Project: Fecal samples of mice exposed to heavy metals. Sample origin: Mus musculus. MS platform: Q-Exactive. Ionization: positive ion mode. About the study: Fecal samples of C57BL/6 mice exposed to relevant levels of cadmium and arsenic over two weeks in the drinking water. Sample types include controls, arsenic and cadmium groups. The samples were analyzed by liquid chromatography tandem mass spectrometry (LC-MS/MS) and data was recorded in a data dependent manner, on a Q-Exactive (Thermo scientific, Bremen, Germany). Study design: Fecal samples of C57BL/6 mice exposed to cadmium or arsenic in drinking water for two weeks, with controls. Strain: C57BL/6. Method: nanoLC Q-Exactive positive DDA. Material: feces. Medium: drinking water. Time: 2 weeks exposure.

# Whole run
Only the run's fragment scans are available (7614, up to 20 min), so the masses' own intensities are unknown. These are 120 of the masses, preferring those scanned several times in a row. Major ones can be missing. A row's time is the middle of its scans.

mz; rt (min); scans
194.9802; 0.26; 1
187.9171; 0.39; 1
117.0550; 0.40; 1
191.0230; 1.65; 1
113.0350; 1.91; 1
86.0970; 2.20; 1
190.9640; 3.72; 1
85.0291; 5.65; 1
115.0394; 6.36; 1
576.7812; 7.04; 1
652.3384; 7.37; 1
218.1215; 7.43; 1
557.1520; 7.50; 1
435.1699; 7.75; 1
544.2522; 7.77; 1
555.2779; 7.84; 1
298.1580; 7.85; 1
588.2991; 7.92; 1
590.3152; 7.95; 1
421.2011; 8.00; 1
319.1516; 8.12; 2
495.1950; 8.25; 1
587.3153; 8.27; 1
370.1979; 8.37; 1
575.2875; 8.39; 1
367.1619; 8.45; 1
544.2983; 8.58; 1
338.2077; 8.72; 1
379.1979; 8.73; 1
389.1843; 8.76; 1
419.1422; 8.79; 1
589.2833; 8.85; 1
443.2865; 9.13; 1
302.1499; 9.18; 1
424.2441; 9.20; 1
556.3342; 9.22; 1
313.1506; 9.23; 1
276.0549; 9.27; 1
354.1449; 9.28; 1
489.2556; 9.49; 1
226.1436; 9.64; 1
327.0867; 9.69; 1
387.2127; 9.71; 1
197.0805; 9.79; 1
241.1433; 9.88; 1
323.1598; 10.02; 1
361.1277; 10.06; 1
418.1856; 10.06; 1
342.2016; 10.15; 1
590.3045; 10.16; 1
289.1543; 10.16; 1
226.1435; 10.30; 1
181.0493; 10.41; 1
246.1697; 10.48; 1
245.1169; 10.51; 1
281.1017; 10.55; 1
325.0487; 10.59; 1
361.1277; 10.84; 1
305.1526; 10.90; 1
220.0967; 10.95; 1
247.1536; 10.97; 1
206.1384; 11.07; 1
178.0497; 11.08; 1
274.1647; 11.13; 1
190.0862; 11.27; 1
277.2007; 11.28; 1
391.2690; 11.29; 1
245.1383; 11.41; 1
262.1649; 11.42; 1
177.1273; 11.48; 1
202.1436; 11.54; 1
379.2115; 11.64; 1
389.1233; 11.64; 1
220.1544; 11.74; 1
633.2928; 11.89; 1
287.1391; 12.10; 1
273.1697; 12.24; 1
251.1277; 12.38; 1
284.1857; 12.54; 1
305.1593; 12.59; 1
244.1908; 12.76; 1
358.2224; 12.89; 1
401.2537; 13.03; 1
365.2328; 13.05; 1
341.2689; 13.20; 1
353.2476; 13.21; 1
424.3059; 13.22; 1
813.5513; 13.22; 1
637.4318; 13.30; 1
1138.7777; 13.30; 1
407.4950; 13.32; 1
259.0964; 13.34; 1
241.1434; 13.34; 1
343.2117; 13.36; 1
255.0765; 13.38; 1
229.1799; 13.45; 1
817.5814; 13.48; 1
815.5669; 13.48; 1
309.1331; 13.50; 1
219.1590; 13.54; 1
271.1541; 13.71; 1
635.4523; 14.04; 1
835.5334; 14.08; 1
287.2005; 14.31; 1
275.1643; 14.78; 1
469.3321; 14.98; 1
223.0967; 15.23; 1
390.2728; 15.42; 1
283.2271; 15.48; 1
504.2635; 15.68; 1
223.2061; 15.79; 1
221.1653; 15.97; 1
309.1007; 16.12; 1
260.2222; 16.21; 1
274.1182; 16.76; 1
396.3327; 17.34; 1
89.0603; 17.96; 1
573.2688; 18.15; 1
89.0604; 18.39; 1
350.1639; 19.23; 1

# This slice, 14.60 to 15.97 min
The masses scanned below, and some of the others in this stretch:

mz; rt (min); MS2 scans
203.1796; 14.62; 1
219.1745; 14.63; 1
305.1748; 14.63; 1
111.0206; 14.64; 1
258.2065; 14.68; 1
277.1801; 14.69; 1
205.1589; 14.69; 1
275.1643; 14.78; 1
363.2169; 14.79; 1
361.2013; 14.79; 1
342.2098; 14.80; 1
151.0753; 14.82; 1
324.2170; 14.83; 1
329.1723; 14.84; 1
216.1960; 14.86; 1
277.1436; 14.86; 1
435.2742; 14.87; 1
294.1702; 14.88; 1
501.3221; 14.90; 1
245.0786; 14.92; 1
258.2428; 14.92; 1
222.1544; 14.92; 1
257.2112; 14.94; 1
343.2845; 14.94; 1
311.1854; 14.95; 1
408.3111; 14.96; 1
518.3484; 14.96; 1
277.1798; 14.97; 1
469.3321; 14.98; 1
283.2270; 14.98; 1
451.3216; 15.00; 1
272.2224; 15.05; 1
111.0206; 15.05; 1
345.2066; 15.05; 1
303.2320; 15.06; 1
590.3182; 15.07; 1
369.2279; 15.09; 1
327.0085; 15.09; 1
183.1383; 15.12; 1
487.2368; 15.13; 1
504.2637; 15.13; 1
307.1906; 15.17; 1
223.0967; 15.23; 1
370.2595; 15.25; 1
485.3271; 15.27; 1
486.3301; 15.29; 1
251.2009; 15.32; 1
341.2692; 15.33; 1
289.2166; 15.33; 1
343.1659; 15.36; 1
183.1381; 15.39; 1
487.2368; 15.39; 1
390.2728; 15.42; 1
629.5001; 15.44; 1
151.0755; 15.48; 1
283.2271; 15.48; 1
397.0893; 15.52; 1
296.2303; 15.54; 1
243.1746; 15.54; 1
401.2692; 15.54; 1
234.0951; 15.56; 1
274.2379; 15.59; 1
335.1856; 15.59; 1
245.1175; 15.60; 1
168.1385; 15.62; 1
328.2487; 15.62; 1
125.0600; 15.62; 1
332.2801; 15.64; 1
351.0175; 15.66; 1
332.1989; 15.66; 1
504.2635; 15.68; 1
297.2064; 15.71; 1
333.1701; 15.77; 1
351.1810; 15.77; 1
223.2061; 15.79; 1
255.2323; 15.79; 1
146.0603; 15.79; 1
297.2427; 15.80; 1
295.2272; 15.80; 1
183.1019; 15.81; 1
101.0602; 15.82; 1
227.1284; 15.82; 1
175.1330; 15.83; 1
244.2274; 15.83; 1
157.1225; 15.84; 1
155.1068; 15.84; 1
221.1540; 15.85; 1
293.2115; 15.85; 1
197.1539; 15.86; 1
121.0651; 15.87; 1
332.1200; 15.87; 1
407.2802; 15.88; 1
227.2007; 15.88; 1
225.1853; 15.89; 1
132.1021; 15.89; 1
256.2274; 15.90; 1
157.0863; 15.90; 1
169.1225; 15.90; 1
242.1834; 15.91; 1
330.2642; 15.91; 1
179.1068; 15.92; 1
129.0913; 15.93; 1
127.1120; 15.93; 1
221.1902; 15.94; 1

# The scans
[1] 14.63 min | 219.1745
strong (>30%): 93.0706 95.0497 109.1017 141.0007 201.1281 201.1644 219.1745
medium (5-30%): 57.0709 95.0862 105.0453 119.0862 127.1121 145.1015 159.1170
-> Ion formula C15H23O+; adduct and structure open.
Peak assignments:
  219.1745 C15H23O+ precursor
  201.1644 C15H21+ (loss of H2O)
  159.1170 C12H15+ (loss of C3H8O)
  145.1015 C11H13+ (loss of C4H10O)
  127.1121 C8H15O+ (loss of C7H8)
  119.0862 C9H11+ (loss of C6H12O)
  109.1017 C8H13+ (loss of C7H10O)
  95.0862 C7H11+ (loss of C8H12O)
  95.0497 C6H7O+ (loss of C9H16)
  93.0706 C7H9+ (loss of C8H14O)
  57.0709 C4H9+ (loss of C11H14O)

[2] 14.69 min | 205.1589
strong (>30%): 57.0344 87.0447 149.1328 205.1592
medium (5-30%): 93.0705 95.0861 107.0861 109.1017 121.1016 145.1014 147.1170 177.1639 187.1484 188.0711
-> Ion formula C14H21O+; adduct and structure open.
Peak assignments:
  205.1592 C14H21O+ precursor
  187.1484 C14H19+ (loss of H2O)
  177.1639 C13H21+ (loss of CO)
  149.1328 C11H17+ (loss of C3H4O)
  147.1170 C11H15+ (loss of C3H6O)
  145.1014 C11H13+ (loss of C3H8O)
  121.1016 C9H13+ (loss of C5H8O)
  109.1017 C8H13+ (loss of C6H8O)
  107.0861 C8H11+ (loss of C6H10O)
  95.0861 C7H11+ (loss of C7H10O)
  93.0705 C7H9+ (loss of C7H12O)
  57.0344 C3H5O+ (loss of C11H16)

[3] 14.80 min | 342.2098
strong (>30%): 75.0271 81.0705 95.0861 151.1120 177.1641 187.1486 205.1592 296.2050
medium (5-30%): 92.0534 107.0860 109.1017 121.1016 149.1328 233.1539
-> Ion C18H32NO3S+, likely [M+H]+ of C18H31NO3S; structure open.
Peak assignments:
  296.2050 C17H30NOS+ (loss of CH2O2)
  233.1539 C15H21O2+
  205.1592 C14H21O+ (loss of C4H11NO2S)
  187.1486 C14H19+
  177.1641 C13H21+ (loss of C5H11NO3S)
  151.1120 C10H15O+ (loss of C8H17NO2S)
  149.1328 C11H17+ (loss of C7H15NO3S)
  121.1016 C9H13+
  109.1017 C8H13+
  107.0860 C8H11+
  95.0861 C7H11+
  92.0534 C3H10NS+
  81.0705 C6H9+
  75.0271 C3H7S+

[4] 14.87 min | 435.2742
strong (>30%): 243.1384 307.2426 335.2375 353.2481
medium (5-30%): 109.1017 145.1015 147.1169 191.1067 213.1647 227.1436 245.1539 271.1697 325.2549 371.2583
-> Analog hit: 3-alpha-7-beta-12-keto | CC(CCC(=O)O)C1CCC2C3C(O)CC4CC(O)CCC4(C)C3CC(=O)C12C | [M+H]+ | delta +27.9949 | +CO. Likely C25H38O6, observed as [M+H]+. The formula is firmer than the structure.
Peak assignments:
  371.2583 C24H35O3+ (loss of CH2O2 + H2O)
  353.2481 C24H33O2+
  335.2375 C24H31O+
  325.2549 C23H33O+ (loss of C2H6O5)
  307.2426 C23H31+
  271.1697 C18H23O2+ (loss of C7H16O4)
  245.1539 C16H21O2+ (loss of C9H18O4)
  243.1384 C16H19O2+ (loss of C9H20O4)
  227.1436 C16H19O+
  213.1647 C16H21+
  191.1067 C12H15O2+
  147.1169 C11H15+
  145.1015 C11H13+
  109.1017 C8H13+

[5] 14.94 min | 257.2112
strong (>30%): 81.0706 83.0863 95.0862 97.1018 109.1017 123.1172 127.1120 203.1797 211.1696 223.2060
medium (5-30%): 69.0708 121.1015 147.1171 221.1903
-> Ion C15H29O3+, likely [M+H]+ of C15H28O3; structure open.
Peak assignments:
  221.1903 C15H25O+ (loss of 2 H2O)
  211.1696 C13H23O2+ (loss of C2H6O)
  203.1797 C15H23+ (loss of 3 H2O)
  127.1120 C8H15O+ (loss of C7H14O2)
  123.1172 C9H15+ (loss of C6H14O3)
  121.1015 C9H13+
  109.1017 C8H13+ (loss of C7H16O3)
  97.1018 C7H13+ (loss of C8H16O3)
  95.0862 C7H11+ (loss of C8H18O3)
  83.0863 C6H11+ (loss of C9H18O3)
  81.0706 C6H9+ (loss of C9H20O3)
  69.0708 C5H9+ (loss of C10H20O3)

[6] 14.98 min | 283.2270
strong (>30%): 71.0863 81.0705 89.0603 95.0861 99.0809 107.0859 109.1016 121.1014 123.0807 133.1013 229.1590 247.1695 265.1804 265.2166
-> Ion C17H31O3+, likely [M+H]+ of C17H30O3; structure open.
Peak assignments:
  265.2166 C17H29O2+ (loss of H2O)
  133.1013 C10H13+
  123.0807 C8H11O+ (loss of C9H20O2)
  121.1014 C9H13+ (loss of C8H18O3)
  109.1016 C8H13+ (loss of C9H18O3)
  107.0859 C8H11+ (loss of C9H20O3)
  99.0809 C6H11O+ (loss of C11H20O2)
  95.0861 C7H11+ (loss of C10H20O3)
  81.0705 C6H9+
  71.0863 C5H11+

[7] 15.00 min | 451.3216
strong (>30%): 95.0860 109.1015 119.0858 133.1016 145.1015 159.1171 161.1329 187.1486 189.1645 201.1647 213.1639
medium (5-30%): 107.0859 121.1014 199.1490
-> Ion formula C30H43O3+; adduct and structure open.
Peak assignments:
  213.1639 C16H21+
  201.1647 C15H21+
  199.1490 C15H19+
  189.1645 C14H21+
  187.1486 C14H19+
  161.1329 C12H17+
  159.1171 C12H15+
  145.1015 C11H13+
  133.1016 C10H13+
  121.1014 C9H13+
  119.0858 C9H11+
  109.1015 C8H13+
  107.0859 C8H11+
  95.0860 C7H11+

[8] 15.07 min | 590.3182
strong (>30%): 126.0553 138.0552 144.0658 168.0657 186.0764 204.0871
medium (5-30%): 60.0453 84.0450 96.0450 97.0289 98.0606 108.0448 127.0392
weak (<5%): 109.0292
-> Tentative composition C28H48NO12+.
Peak assignments:
  204.0871 C8H14NO5+
  186.0764 C8H12NO4+
  168.0657 C8H10NO3+
  144.0658 C6H10NO3+
  138.0552 C7H8NO2+
  127.0392 C6H7O3+
  126.0553 C6H8NO2+
  108.0448 C6H6NO+
  98.0606 C5H8NO+
  97.0289 C5H5O2+
  96.0450 C5H6NO+
  84.0450 C4H6NO+
  60.0453 C2H6NO+

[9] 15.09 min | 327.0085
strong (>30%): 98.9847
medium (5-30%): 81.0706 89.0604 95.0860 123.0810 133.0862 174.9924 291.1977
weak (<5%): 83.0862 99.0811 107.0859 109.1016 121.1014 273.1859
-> Ion formula C9H19Cl3O4P+; adduct and structure open.

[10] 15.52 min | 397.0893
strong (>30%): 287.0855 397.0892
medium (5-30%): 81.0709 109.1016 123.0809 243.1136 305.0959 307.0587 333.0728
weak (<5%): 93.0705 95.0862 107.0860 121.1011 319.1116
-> Neutral losses: CH2O2 + H2O to 333.0728. Tentative formulas, best first: C17H21N2O5S2+, score 0.63. If right, neutral C17H20N2O5S2, [M+H]+. If C17H21N2O5S2+: fragment formulas: 333.0728 C16H17N2O2S2+, 319.1116 C16H19N2O3S+, 307.0587 C14H15N2O2S2+, 305.0959 C15H17N2O3S+, 287.0855 C15H15N2O2S+, 243.1136 C14H15N2O2+, 123.0809 C8H11O+, 121.1011 C9H13+, 109.1016 C8H13+, 107.0860 C8H11+, 95.0862 C7H11+, 93.0705 C7H9+, 81.0709 C6H9+. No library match.

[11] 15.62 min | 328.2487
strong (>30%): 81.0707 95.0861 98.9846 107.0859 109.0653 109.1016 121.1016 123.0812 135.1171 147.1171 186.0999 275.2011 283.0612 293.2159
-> Ion C18H34NO4+, likely [M+NH4]+ of C18H30O4; structure open.
Peak assignments:
  275.2011 C18H27O2+ (loss of 2 H2O + NH3)
  147.1171 C11H15+
  135.1171 C10H15+ (loss of C8H19NO4)
  123.0812 C8H11O+
  121.1016 C9H13+
  109.1016 C8H13+
  109.0653 C7H9O+
  107.0859 C8H11+
  95.0861 C7H11+
  81.0707 C6H9+

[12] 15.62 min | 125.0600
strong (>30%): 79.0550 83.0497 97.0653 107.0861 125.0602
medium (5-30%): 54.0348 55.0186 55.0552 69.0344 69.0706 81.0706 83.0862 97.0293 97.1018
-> Ion formula C7H9O2+; adduct and structure open.
Peak assignments:
  125.0602 C7H9O2+ precursor
  97.0653 C6H9O+ (loss of CO)
  97.0293 C5H5O2+ (loss of C2H4)
  83.0497 C5H7O+ (loss of C2H2O)
  81.0706 C6H9+ (loss of CO2)
  79.0550 C6H7+ (loss of CH2O2)
  69.0706 C5H9+ (loss of C2O2)
  69.0344 C4H5O+ (loss of C3H4O)
  55.0552 C4H7+ (loss of C3H2O2)
  55.0186 C3H3O+ (loss of C4H6O)

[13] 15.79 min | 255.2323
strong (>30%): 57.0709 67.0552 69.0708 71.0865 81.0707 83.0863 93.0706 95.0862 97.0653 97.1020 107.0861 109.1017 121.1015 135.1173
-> Ion formula C16H31O2+; adduct and structure open.
Peak assignments:
  135.1173 C10H15+
  121.1015 C9H13+
  109.1017 C8H13+ (loss of C8H18O2)
  107.0861 C8H11+
  97.1020 C7H13+ (loss of C9H18O2)
  97.0653 C6H9O+ (loss of C10H22O)
  95.0862 C7H11+ (loss of C9H20O2)
  93.0706 C7H9+
  83.0863 C6H11+ (loss of C10H20O2)
  81.0707 C6H9+ (loss of C10H22O2)
  71.0865 C5H11+ (loss of C11H20O2)
  69.0708 C5H9+ (loss of C11H22O2)
  67.0552 C5H7+ (loss of C11H24O2)
  57.0709 C4H9+ (loss of C12H22O2)

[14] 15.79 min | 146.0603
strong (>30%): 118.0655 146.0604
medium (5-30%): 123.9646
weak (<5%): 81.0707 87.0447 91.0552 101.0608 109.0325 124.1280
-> Ion formula C9H8NO+; adduct and structure open.
Peak assignments:
  146.0604 C9H8NO+ precursor
  118.0655 C8H8N+ (loss of CO)
  91.0552 C7H7+ (loss of C2HNO)

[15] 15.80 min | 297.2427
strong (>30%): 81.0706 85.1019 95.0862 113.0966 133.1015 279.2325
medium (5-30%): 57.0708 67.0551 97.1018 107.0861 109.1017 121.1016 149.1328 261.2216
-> Ion C18H33O3+, likely [M+H]+ of C18H32O3; structure open. Likely class: Fatty Acyls.
Peak assignments:
  279.2325 C18H31O2+ (loss of H2O)
  261.2216 C18H29O+ (loss of 2 H2O)
  149.1328 C11H17+ (loss of C7H16O3)
  133.1015 C10H13+
  121.1016 C9H13+ (loss of C9H20O3)
  113.0966 C7H13O+ (loss of C11H20O2)
  109.1017 C8H13+ (loss of C10H20O3)
  107.0861 C8H11+ (loss of C10H22O3)
  97.1018 C7H13+
  95.0862 C7H11+
  85.1019 C6H13+
  81.0706 C6H9+
  67.0551 C5H7+
  57.0708 C4H9+

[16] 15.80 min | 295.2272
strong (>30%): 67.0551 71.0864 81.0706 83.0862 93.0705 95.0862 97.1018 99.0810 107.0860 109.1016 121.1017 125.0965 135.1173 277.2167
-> Ion formula C18H31O3+; adduct and structure open.
Peak assignments:
  277.2167 C18H29O2+ (loss of H2O)
  135.1173 C10H15+ (loss of C8H16O3)
  125.0965 C8H13O+ (loss of C10H18O2)
  121.1017 C9H13+ (loss of C9H18O3)
  109.1016 C8H13+ (loss of C10H18O3)
  107.0860 C8H11+ (loss of C10H20O3)
  99.0810 C6H11O+ (loss of C12H20O2)
  97.1018 C7H13+ (loss of C11H18O3)
  95.0862 C7H11+
  93.0705 C7H9+
  83.0862 C6H11+
  81.0706 C6H9+
  71.0864 C5H11+
  67.0551 C5H7+

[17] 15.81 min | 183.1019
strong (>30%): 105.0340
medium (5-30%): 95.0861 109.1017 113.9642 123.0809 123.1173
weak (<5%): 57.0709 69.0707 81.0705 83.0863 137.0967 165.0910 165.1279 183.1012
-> Ion C10H15O3+, likely [M+H]+ of C10H14O3; structure open.
Peak assignments:
  183.1012 C10H15O3+ precursor
  123.0809 C8H11O+ (loss of C2H4O2)
  109.1017 C8H13+ (loss of C2H2O3)
  105.0340 C7H5O+
  95.0861 C7H11+ (loss of C3H4O3)
  81.0705 C6H9+ (loss of C4H6O3)
  69.0707 C5H9+ (loss of C5H6O3)

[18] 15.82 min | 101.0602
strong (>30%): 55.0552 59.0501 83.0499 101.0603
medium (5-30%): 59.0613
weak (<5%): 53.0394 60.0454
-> Ion formula C5H9O2+; adduct and structure open. Likely class: Lactones.
Peak assignments:
  101.0603 C5H9O2+ precursor
  83.0499 C5H7O+ (loss of H2O)
  59.0501 C3H7O+ (loss of C2H2O)
  55.0552 C4H7+ (loss of CH2O2)

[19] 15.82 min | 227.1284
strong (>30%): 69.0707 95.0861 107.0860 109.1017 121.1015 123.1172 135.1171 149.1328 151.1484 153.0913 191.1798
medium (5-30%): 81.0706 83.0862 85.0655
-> Ion C12H19O4+, likely [M+H]+ of C12H18O4; structure open.
Peak assignments:
  153.0913 C9H13O2+ (loss of C3H6O2)
  149.1328 C11H17+ (loss of CH2O4)
  135.1171 C10H15+ (loss of C2H4O4)
  123.1172 C9H15+ (loss of C3H4O4)
  121.1015 C9H13+ (loss of C3H6O4)
  109.1017 C8H13+ (loss of C4H6O4)
  107.0860 C8H11+ (loss of C4H8O4)
  95.0861 C7H11+ (loss of C5H8O4)
  85.0655 C5H9O+ (loss of C7H10O3)
  83.0862 C6H11+ (loss of C6H8O4)
  81.0706 C6H9+ (loss of C6H10O4)
  69.0707 C5H9+ (loss of C7H10O4)

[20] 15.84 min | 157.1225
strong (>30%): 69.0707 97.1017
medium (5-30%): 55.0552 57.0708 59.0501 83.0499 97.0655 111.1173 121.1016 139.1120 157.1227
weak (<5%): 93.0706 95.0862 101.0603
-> Ion formula C9H17O2+; adduct and structure open.
Peak assignments:
  157.1227 C9H17O2+ precursor
  139.1120 C9H15O+ (loss of H2O)
  121.1016 C9H13+ (loss of 2 H2O)
  111.1173 C8H15+ (loss of CH2O2)
  101.0603 C5H9O2+ (loss of C4H8)
  97.1017 C7H13+ (loss of C2H4O2)
  97.0655 C6H9O+ (loss of C3H8O)
  95.0862 C7H11+ (loss of C2H6O2)
  93.0706 C7H9+
  83.0499 C5H7O+ (loss of C4H10O)
  69.0707 C5H9+ (loss of C4H8O2)
  59.0501 C3H7O+ (loss of C6H10O)
  57.0708 C4H9+ (loss of C5H8O2)
  55.0552 C4H7+ (loss of C5H10O2)

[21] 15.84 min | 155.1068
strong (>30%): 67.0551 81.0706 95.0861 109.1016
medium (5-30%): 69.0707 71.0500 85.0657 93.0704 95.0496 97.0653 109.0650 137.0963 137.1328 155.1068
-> Ion C9H15O2+, likely [M+H]+ of C9H14O2; structure open.
Peak assignments:
  155.1068 C9H15O2+ precursor
  137.0963 C9H13O+ (loss of H2O)
  109.1016 C8H13+ (loss of CH2O2)
  109.0650 C7H9O+ (loss of C2H6O)
  97.0653 C6H9O+ (loss of C3H6O)
  95.0861 C7H11+ (loss of C2H4O2)
  95.0496 C6H7O+ (loss of C3H8O)
  93.0704 C7H9+ (loss of C2H6O2)
  85.0657 C5H9O+ (loss of C4H6O)
  81.0706 C6H9+ (loss of C3H6O2)
  71.0500 C4H7O+ (loss of C5H8O)
  69.0707 C5H9+ (loss of C4H6O2)
  67.0551 C5H7+ (loss of C4H8O2)
Chance of each structure for C9H14O2 [M+H]+:
  5-pent-1-enyloxolan-2-one, CCCC=CC1CCC(=O)O1: 0.21
  something else: 0.79

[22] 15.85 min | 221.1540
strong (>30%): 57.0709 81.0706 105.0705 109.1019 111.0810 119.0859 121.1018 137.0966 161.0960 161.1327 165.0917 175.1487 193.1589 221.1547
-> Ion formula C14H21O2+; adduct and structure open.
Peak assignments:
  221.1547 C14H21O2+ precursor
  193.1589 C13H21O+ (loss of CO)
  175.1487 C13H19+ (loss of CH2O2)
  165.0917 C10H13O2+ (loss of C4H8)
  161.1327 C12H17+ (loss of C2H4O2)
  161.0960 C11H13O+ (loss of C3H8O)
  137.0966 C9H13O+ (loss of C5H8O)
  121.1018 C9H13+ (loss of C5H8O2)
  119.0859 C9H11+ (loss of C5H10O2)
  111.0810 C7H11O+ (loss of C7H10O)
  109.1019 C8H13+ (loss of C6H8O2)
  105.0705 C8H9+ (loss of C6H12O2)
  81.0706 C6H9+ (loss of C8H12O2)
  57.0709 C4H9+ (loss of C10H12O2)

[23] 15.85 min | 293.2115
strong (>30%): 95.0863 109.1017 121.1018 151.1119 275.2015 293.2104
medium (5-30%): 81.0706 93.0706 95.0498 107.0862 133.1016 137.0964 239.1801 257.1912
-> Ion formula C18H29O3+; adduct and structure open. Likely class: Fatty Acyls.
Peak assignments:
  293.2104 C18H29O3+ precursor
  275.2015 C18H27O2+ (loss of H2O)
  257.1912 C18H25O+ (loss of 2 H2O)
  239.1801 C18H23+ (loss of 3 H2O)
  151.1119 C10H15O+ (loss of C8H14O2)
  137.0964 C9H13O+ (loss of C9H16O2)
  133.1016 C10H13+ (loss of C8H16O3)
  121.1018 C9H13+ (loss of C9H16O3)
  109.1017 C8H13+ (loss of C10H16O3)
  107.0862 C8H11+ (loss of C10H18O3)
  95.0863 C7H11+ (loss of C11H18O3)
  95.0498 C6H7O+ (loss of C12H22O2)
  93.0706 C7H9+
  81.0706 C6H9+

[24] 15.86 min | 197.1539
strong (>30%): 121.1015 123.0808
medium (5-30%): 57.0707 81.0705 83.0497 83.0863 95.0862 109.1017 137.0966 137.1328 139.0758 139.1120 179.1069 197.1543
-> Ion C12H21O2+, likely [M+H]+ of C12H20O2; structure open.
Peak assignments:
  197.1543 C12H21O2+ precursor
  139.1120 C9H15O+ (loss of C3H6O)
  139.0758 C8H11O2+ (loss of C4H10)
  137.1328 C10H17+ (loss of C2H4O2)
  137.0966 C9H13O+ (loss of C3H8O)
  123.0808 C8H11O+ (loss of C4H10O)
  121.1015 C9H13+ (loss of C3H8O2)
  109.1017 C8H13+ (loss of C4H8O2)
  95.0862 C7H11+ (loss of C5H10O2)
  83.0863 C6H11+ (loss of C6H10O2)
  83.0497 C5H7O+ (loss of C7H14O)
  81.0705 C6H9+ (loss of C6H12O2)
  57.0707 C4H9+ (loss of C8H12O2)

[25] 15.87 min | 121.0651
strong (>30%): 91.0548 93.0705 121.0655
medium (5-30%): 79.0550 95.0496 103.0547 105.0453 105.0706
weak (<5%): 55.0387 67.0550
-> Ion formula C8H9O+; adduct and structure open. Likely class: Benzene and substituted derivatives.
Peak assignments:
  121.0655 C8H9O+ precursor
  103.0547 C8H7+ (loss of H2O)
  95.0496 C6H7O+ (loss of C2H2)
  93.0705 C7H9+ (loss of CO)
  91.0548 C7H7+ (loss of CH2O)
  79.0550 C6H7+ (loss of C2H2O)

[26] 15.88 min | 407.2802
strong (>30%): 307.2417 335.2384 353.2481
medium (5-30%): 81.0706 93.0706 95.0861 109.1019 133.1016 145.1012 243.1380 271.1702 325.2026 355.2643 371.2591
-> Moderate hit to 3-alpha-7-beta-12-keto, CC(CCC(=O)O)C1CCC2C3C(O)CC4CC(O)CCC4(C)C3CC(=O)C12C; C24H38O5 as [M+H]+. The formula is firmer than the structure. (Lipids and lipid-like molecules > Steroids and steroid derivatives).
Peak assignments:
  371.2591 C24H35O3+ (loss of 2 H2O)
  353.2481 C24H33O2+ (loss of 3 H2O)
  335.2384 C24H31O+
  307.2417 C23H31+
  145.1012 C11H13+
  133.1016 C10H13+
  109.1019 C8H13+
  95.0861 C7H11+
  93.0706 C7H9+
  81.0706 C6H9+

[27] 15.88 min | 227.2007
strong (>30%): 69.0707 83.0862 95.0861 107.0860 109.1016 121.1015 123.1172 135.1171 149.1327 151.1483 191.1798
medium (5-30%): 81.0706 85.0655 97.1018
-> Ion formula C14H27O2+; adduct and structure open.
Peak assignments:
  191.1798 C14H23+ (loss of 2 H2O)
  151.1483 C11H19+ (loss of C3H8O2)
  149.1327 C11H17+
  123.1172 C9H15+ (loss of C5H12O2)
  121.1015 C9H13+
  109.1016 C8H13+ (loss of C6H14O2)
  107.0860 C8H11+
  97.1018 C7H13+ (loss of C7H14O2)
  95.0861 C7H11+ (loss of C7H16O2)
  85.0655 C5H9O+ (loss of C9H18O)
  83.0862 C6H11+ (loss of C8H16O2)
  81.0706 C6H9+ (loss of C8H18O2)
  69.0707 C5H9+ (loss of C9H18O2)

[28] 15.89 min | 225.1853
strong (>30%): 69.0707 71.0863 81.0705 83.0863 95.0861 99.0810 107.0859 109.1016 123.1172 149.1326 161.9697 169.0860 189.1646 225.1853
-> Ion formula C14H25O2+; adduct and structure open.
Peak assignments:
  225.1853 C14H25O2+ precursor
  189.1646 C14H21+ (loss of 2 H2O)
  149.1326 C11H17+ (loss of C3H8O2)
  123.1172 C9H15+ (loss of C5H10O2)
  109.1016 C8H13+ (loss of C6H12O2)
  107.0859 C8H11+ (loss of C6H14O2)
  99.0810 C6H11O+ (loss of C8H14O)
  95.0861 C7H11+ (loss of C7H14O2)
  83.0863 C6H11+ (loss of C8H14O2)
  81.0705 C6H9+ (loss of C8H16O2)
  71.0863 C5H11+ (loss of C9H14O2)
  69.0707 C5H9+ (loss of C9H16O2)

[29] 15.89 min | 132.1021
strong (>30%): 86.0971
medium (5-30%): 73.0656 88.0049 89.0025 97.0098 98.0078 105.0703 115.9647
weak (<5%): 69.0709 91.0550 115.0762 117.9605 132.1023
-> Ion C6H14NO2+, likely [M+H]+ of C6H13NO2; structure open. Likely class: Carboxylic acids and derivatives.
Peak assignments:
  132.1023 C6H14NO2+ precursor
  86.0971 C5H12N+ (loss of CH2O2)
  73.0656 C4H9O+ (loss of C2H5NO)
Chance of each structure for C6H13NO2 [M+H]+:
  Leucine, CC(C)CC(N)C(=O)O: 0.13
  Isoleucine, CCC(C)C(N)C(=O)O: 0.06
  Norleucine, CCCCC(N)C(=O)O: 0.04
  something else: 0.77

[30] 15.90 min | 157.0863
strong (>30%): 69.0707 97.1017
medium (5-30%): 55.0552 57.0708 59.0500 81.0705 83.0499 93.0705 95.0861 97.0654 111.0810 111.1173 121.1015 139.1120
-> Ion formula C8H13O3+; adduct and structure open.
Peak assignments:
  111.0810 C7H11O+ (loss of CH2O2)
  97.0654 C6H9O+ (loss of C2H4O2)
  95.0861 C7H11+ (loss of CH2O3)
  93.0705 C7H9+ (loss of CH2O2 + H2O)
  83.0499 C5H7O+ (loss of C3H6O2)
  81.0705 C6H9+ (loss of C2H4O3)
  69.0707 C5H9+ (loss of C3H4O3)
  59.0500 C3H7O+ (loss of C5H6O2)
  57.0708 C4H9+ (loss of C4H4O3)
  55.0552 C4H7+ (loss of C4H6O3)

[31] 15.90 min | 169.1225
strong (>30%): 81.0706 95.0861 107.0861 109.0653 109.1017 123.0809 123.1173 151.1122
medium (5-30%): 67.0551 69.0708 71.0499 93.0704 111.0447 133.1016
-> Ion formula C10H17O2+; adduct and structure open.
Peak assignments:
  151.1122 C10H15O+ (loss of H2O)
  133.1016 C10H13+ (loss of 2 H2O)
  123.1173 C9H15+ (loss of CH2O2)
  123.0809 C8H11O+ (loss of C2H6O)
  111.0447 C6H7O2+ (loss of C4H10)
  109.1017 C8H13+ (loss of C2H4O2)
  109.0653 C7H9O+ (loss of C3H8O)
  107.0861 C8H11+ (loss of C2H6O2)
  95.0861 C7H11+ (loss of C3H6O2)
  93.0704 C7H9+ (loss of C3H8O2)
  81.0706 C6H9+ (loss of C4H8O2)
  71.0499 C4H7O+ (loss of C6H10O)
  69.0708 C5H9+ (loss of C5H8O2)
  67.0551 C5H7+ (loss of C5H10O2)

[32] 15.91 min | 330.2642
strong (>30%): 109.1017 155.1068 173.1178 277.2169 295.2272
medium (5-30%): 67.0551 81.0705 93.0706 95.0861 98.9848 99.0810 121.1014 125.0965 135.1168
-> Ion C18H36NO4+, likely [M+NH4]+ of C18H32O4; structure open.
Peak assignments:
  295.2272 C18H31O3+ (loss of H2O + NH3)
  277.2169 C18H29O2+ (loss of 2 H2O + NH3)
  173.1178 C9H17O3+ (loss of C9H19NO)
  155.1068 C9H15O2+ (loss of C9H21NO2)
  135.1168 C10H15+
  125.0965 C8H13O+
  121.1014 C9H13+
  109.1017 C8H13+
  99.0810 C6H11O+
  95.0861 C7H11+
  93.0706 C7H9+
  81.0705 C6H9+
  67.0551 C5H7+

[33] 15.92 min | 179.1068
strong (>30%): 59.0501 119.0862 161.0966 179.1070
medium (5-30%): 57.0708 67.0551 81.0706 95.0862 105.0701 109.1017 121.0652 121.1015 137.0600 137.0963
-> Ion formula C11H15O2+; adduct and structure open.
Peak assignments:
  179.1070 C11H15O2+ precursor
  161.0966 C11H13O+ (loss of H2O)
  137.0963 C9H13O+ (loss of C2H2O)
  137.0600 C8H9O2+ (loss of C3H6)
  121.1015 C9H13+ (loss of C2H2O2)
  121.0652 C8H9O+ (loss of C3H6O)
  119.0862 C9H11+ (loss of C2H4O2)
  109.1017 C8H13+ (loss of C3H2O2)
  105.0701 C8H9+ (loss of C3H6O2)
  95.0862 C7H11+ (loss of C4H4O2)
  81.0706 C6H9+ (loss of C5H6O2)
  67.0551 C5H7+ (loss of C6H8O2)
  59.0501 C3H7O+ (loss of C8H8O)
  57.0708 C4H9+ (loss of C7H6O2)

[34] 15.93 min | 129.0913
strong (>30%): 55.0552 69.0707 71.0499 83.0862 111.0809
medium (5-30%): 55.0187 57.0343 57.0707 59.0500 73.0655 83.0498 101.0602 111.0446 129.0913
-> Ion C7H13O2+, likely [M+H]+ of C7H12O2; structure open.
Peak assignments:
  129.0913 C7H13O2+ precursor
  111.0809 C7H11O+ (loss of H2O)
  101.0602 C5H9O2+ (loss of C2H4)
  83.0862 C6H11+ (loss of CH2O2)
  83.0498 C5H7O+ (loss of C2H6O)
  73.0655 C4H9O+ (loss of C3H4O)
  71.0499 C4H7O+ (loss of C3H6O)
  69.0707 C5H9+ (loss of C2H4O2)
  59.0500 C3H7O+ (loss of C4H6O)
  57.0707 C4H9+ (loss of C3H4O2)
  57.0343 C3H5O+ (loss of C4H8O)
  55.0552 C4H7+ (loss of C3H6O2)
  55.0187 C3H3O+ (loss of C4H10O)

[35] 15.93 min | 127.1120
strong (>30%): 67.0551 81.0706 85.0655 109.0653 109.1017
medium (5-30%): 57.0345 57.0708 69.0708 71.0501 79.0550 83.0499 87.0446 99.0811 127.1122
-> Ion formula C8H15O+; adduct and structure open. May be an in-source fragment.
Peak assignments:
  127.1122 C8H15O+ precursor
  109.1017 C8H13+ (loss of H2O)
  99.0811 C6H11O+ (loss of C2H4)
  85.0655 C5H9O+ (loss of C3H6)
  83.0499 C5H7O+ (loss of C3H8)
  81.0706 C6H9+ (loss of C2H6O)
  79.0550 C6H7+
  71.0501 C4H7O+ (loss of C4H8)
  69.0708 C5H9+ (loss of C3H6O)
  67.0551 C5H7+ (loss of C3H8O)
  57.0708 C4H9+ (loss of C4H6O)
  57.0345 C3H5O+ (loss of C5H10)

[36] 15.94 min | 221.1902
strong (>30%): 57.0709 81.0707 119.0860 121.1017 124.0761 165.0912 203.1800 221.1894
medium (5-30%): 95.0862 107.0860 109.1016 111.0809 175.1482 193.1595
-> Ion C15H25O+, likely [M+H]+ of C15H24O; structure open.
Peak assignments:
  221.1894 C15H25O+ precursor
  203.1800 C15H23+ (loss of H2O)
  193.1595 C13H21O+ (loss of C2H4)
  175.1482 C13H19+ (loss of C2H6O)
  121.1017 C9H13+ (loss of C6H12O)
  119.0860 C9H11+ (loss of C6H14O)
  111.0809 C7H11O+ (loss of C8H14)
  109.1016 C8H13+ (loss of C7H12O)
  107.0860 C8H11+ (loss of C7H14O)
  95.0862 C7H11+ (loss of C8H14O)
  81.0707 C6H9+ (loss of C9H16O)
  57.0709 C4H9+ (loss of C11H16O)

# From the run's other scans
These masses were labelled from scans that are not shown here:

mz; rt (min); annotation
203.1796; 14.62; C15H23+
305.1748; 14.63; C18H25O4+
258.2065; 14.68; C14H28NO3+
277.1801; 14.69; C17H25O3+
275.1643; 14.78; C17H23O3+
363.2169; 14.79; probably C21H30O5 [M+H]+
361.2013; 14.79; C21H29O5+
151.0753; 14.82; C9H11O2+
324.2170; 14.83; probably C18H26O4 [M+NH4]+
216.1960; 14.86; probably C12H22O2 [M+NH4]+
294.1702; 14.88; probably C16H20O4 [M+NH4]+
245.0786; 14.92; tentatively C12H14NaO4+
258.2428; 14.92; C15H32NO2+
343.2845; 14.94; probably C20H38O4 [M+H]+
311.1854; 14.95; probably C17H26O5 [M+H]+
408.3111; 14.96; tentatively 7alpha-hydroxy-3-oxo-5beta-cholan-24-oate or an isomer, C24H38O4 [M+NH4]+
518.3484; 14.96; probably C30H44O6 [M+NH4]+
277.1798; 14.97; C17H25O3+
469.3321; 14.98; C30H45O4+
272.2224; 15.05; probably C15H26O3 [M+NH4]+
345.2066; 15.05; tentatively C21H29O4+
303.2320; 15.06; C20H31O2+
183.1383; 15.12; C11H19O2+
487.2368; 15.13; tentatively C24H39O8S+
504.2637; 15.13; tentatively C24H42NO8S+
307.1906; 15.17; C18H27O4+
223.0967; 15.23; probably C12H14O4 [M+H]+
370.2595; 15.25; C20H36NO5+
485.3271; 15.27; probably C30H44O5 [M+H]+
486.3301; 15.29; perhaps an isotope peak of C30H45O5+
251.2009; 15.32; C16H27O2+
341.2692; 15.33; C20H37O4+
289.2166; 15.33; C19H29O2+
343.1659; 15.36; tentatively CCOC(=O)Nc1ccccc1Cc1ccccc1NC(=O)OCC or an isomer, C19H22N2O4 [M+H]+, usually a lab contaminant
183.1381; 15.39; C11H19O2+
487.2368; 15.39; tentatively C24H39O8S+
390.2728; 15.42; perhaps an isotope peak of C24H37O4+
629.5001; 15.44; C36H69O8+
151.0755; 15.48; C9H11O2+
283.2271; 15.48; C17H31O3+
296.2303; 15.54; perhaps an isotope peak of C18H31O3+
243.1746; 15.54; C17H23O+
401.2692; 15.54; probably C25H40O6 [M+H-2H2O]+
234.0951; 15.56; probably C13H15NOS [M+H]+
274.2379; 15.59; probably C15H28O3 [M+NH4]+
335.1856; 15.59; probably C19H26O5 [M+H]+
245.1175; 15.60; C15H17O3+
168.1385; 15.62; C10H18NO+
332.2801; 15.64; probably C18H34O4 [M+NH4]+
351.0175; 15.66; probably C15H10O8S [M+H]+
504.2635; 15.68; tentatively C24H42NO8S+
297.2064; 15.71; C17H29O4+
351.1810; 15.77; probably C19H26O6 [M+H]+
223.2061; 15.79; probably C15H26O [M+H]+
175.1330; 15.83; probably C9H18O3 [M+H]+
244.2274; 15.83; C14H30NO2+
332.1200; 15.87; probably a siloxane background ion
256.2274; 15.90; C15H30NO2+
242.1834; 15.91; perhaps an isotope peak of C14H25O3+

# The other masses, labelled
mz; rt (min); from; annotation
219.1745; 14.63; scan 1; C15H23O+
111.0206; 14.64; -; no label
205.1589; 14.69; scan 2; C14H21O+
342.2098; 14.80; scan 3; probably C18H31NO3S [M+H]+
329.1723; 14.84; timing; probably [M+Na]+ of the molecule that gives 324.2170 (C18H26O4)
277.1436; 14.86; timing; probably [M+H]+ of the molecule that gives 294.1702 (C16H20O4)
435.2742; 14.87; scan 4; probably C25H38O6 [M+H]+
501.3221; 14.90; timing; probably [M+H]+ of the molecule that gives 518.3484 (C30H44O6)
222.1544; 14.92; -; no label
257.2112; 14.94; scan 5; probably C15H28O3 [M+H]+
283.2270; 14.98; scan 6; probably C17H30O3 [M+H]+
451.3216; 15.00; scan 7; C30H43O3+
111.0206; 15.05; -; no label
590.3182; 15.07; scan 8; tentatively C28H48NO12+
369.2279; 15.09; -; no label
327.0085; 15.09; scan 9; probably C9H19Cl3O4P+
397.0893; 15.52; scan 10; no label
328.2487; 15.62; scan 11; probably C18H30O4 [M+NH4]+
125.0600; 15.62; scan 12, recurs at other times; C7H9O2+ (perhaps background, or a peak's tail)
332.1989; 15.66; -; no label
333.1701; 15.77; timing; probably [M+H-H2O]+ of the molecule that gives 351.1810 (C19H26O6)
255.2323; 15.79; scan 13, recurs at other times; C16H31O2+ (perhaps background, or a peak's tail)
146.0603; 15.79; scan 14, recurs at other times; C9H8NO+ (perhaps background, or a peak's tail)
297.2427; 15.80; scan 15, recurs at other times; probably C18H32O3 [M+H]+ (perhaps background, or a peak's tail)
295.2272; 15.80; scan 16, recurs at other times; C18H31O3+ (perhaps background, or a peak's tail)
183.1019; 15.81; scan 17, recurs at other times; probably C10H14O3 [M+H]+ (perhaps background, or a peak's tail)
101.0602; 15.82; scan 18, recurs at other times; C5H9O2+ (perhaps background, or a peak's tail)
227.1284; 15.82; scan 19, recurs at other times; probably C12H18O4 [M+H]+ (perhaps background, or a peak's tail)
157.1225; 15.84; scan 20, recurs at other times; C9H17O2+ (perhaps background, or a peak's tail)
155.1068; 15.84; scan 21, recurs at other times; probably C9H14O2 [M+H]+ (perhaps background, or a peak's tail)
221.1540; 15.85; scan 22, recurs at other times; C14H21O2+ (perhaps background, or a peak's tail)
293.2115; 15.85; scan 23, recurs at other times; C18H29O3+ (perhaps background, or a peak's tail)
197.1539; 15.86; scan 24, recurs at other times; probably C12H20O2 [M+H]+ (perhaps background, or a peak's tail)
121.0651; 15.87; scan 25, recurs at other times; C8H9O+ (perhaps background, or a peak's tail)
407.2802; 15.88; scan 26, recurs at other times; tentatively 3-alpha-7-beta-12-keto or an isomer, C24H38O5 [M+H]+ (perhaps background, or a peak's tail)
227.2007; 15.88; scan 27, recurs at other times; C14H27O2+ (perhaps background, or a peak's tail)
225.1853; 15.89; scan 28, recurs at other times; C14H25O2+ (perhaps background, or a peak's tail)
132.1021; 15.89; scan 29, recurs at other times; probably C6H13NO2 [M+H]+ (perhaps background, or a peak's tail)
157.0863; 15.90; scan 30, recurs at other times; C8H13O3+ (perhaps background, or a peak's tail)
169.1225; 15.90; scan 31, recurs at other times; C10H17O2+ (perhaps background, or a peak's tail)
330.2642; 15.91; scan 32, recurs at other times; probably C18H32O4 [M+NH4]+ (perhaps background, or a peak's tail)
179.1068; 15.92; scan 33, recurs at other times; C11H15O2+ (perhaps background, or a peak's tail)
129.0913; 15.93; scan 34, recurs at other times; probably C7H12O2 [M+H]+ (perhaps background, or a peak's tail)
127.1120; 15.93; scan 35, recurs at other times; C8H15O+ (perhaps background, or a peak's tail)
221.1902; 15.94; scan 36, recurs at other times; probably C15H24O [M+H]+ (perhaps background, or a peak's tail)

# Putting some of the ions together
- At 14.83 min, 2 masses probably come from one molecule, C18H26O4: 324.2170 [M+NH4]+ and 329.1723 [M+Na]+.
- At 14.88 min, 2 masses probably come from one molecule, C16H20O4: 294.1702 [M+NH4]+ and 277.1436 [M+H]+.
- At 14.96 min, 2 masses probably come from one molecule, C30H44O6: 518.3484 [M+NH4]+ and 501.3221 [M+H]+.
- At 15.77 min, 2 masses probably come from one molecule, C19H26O6: 351.1810 [M+H]+ and 333.1701 [M+H-H2O]+.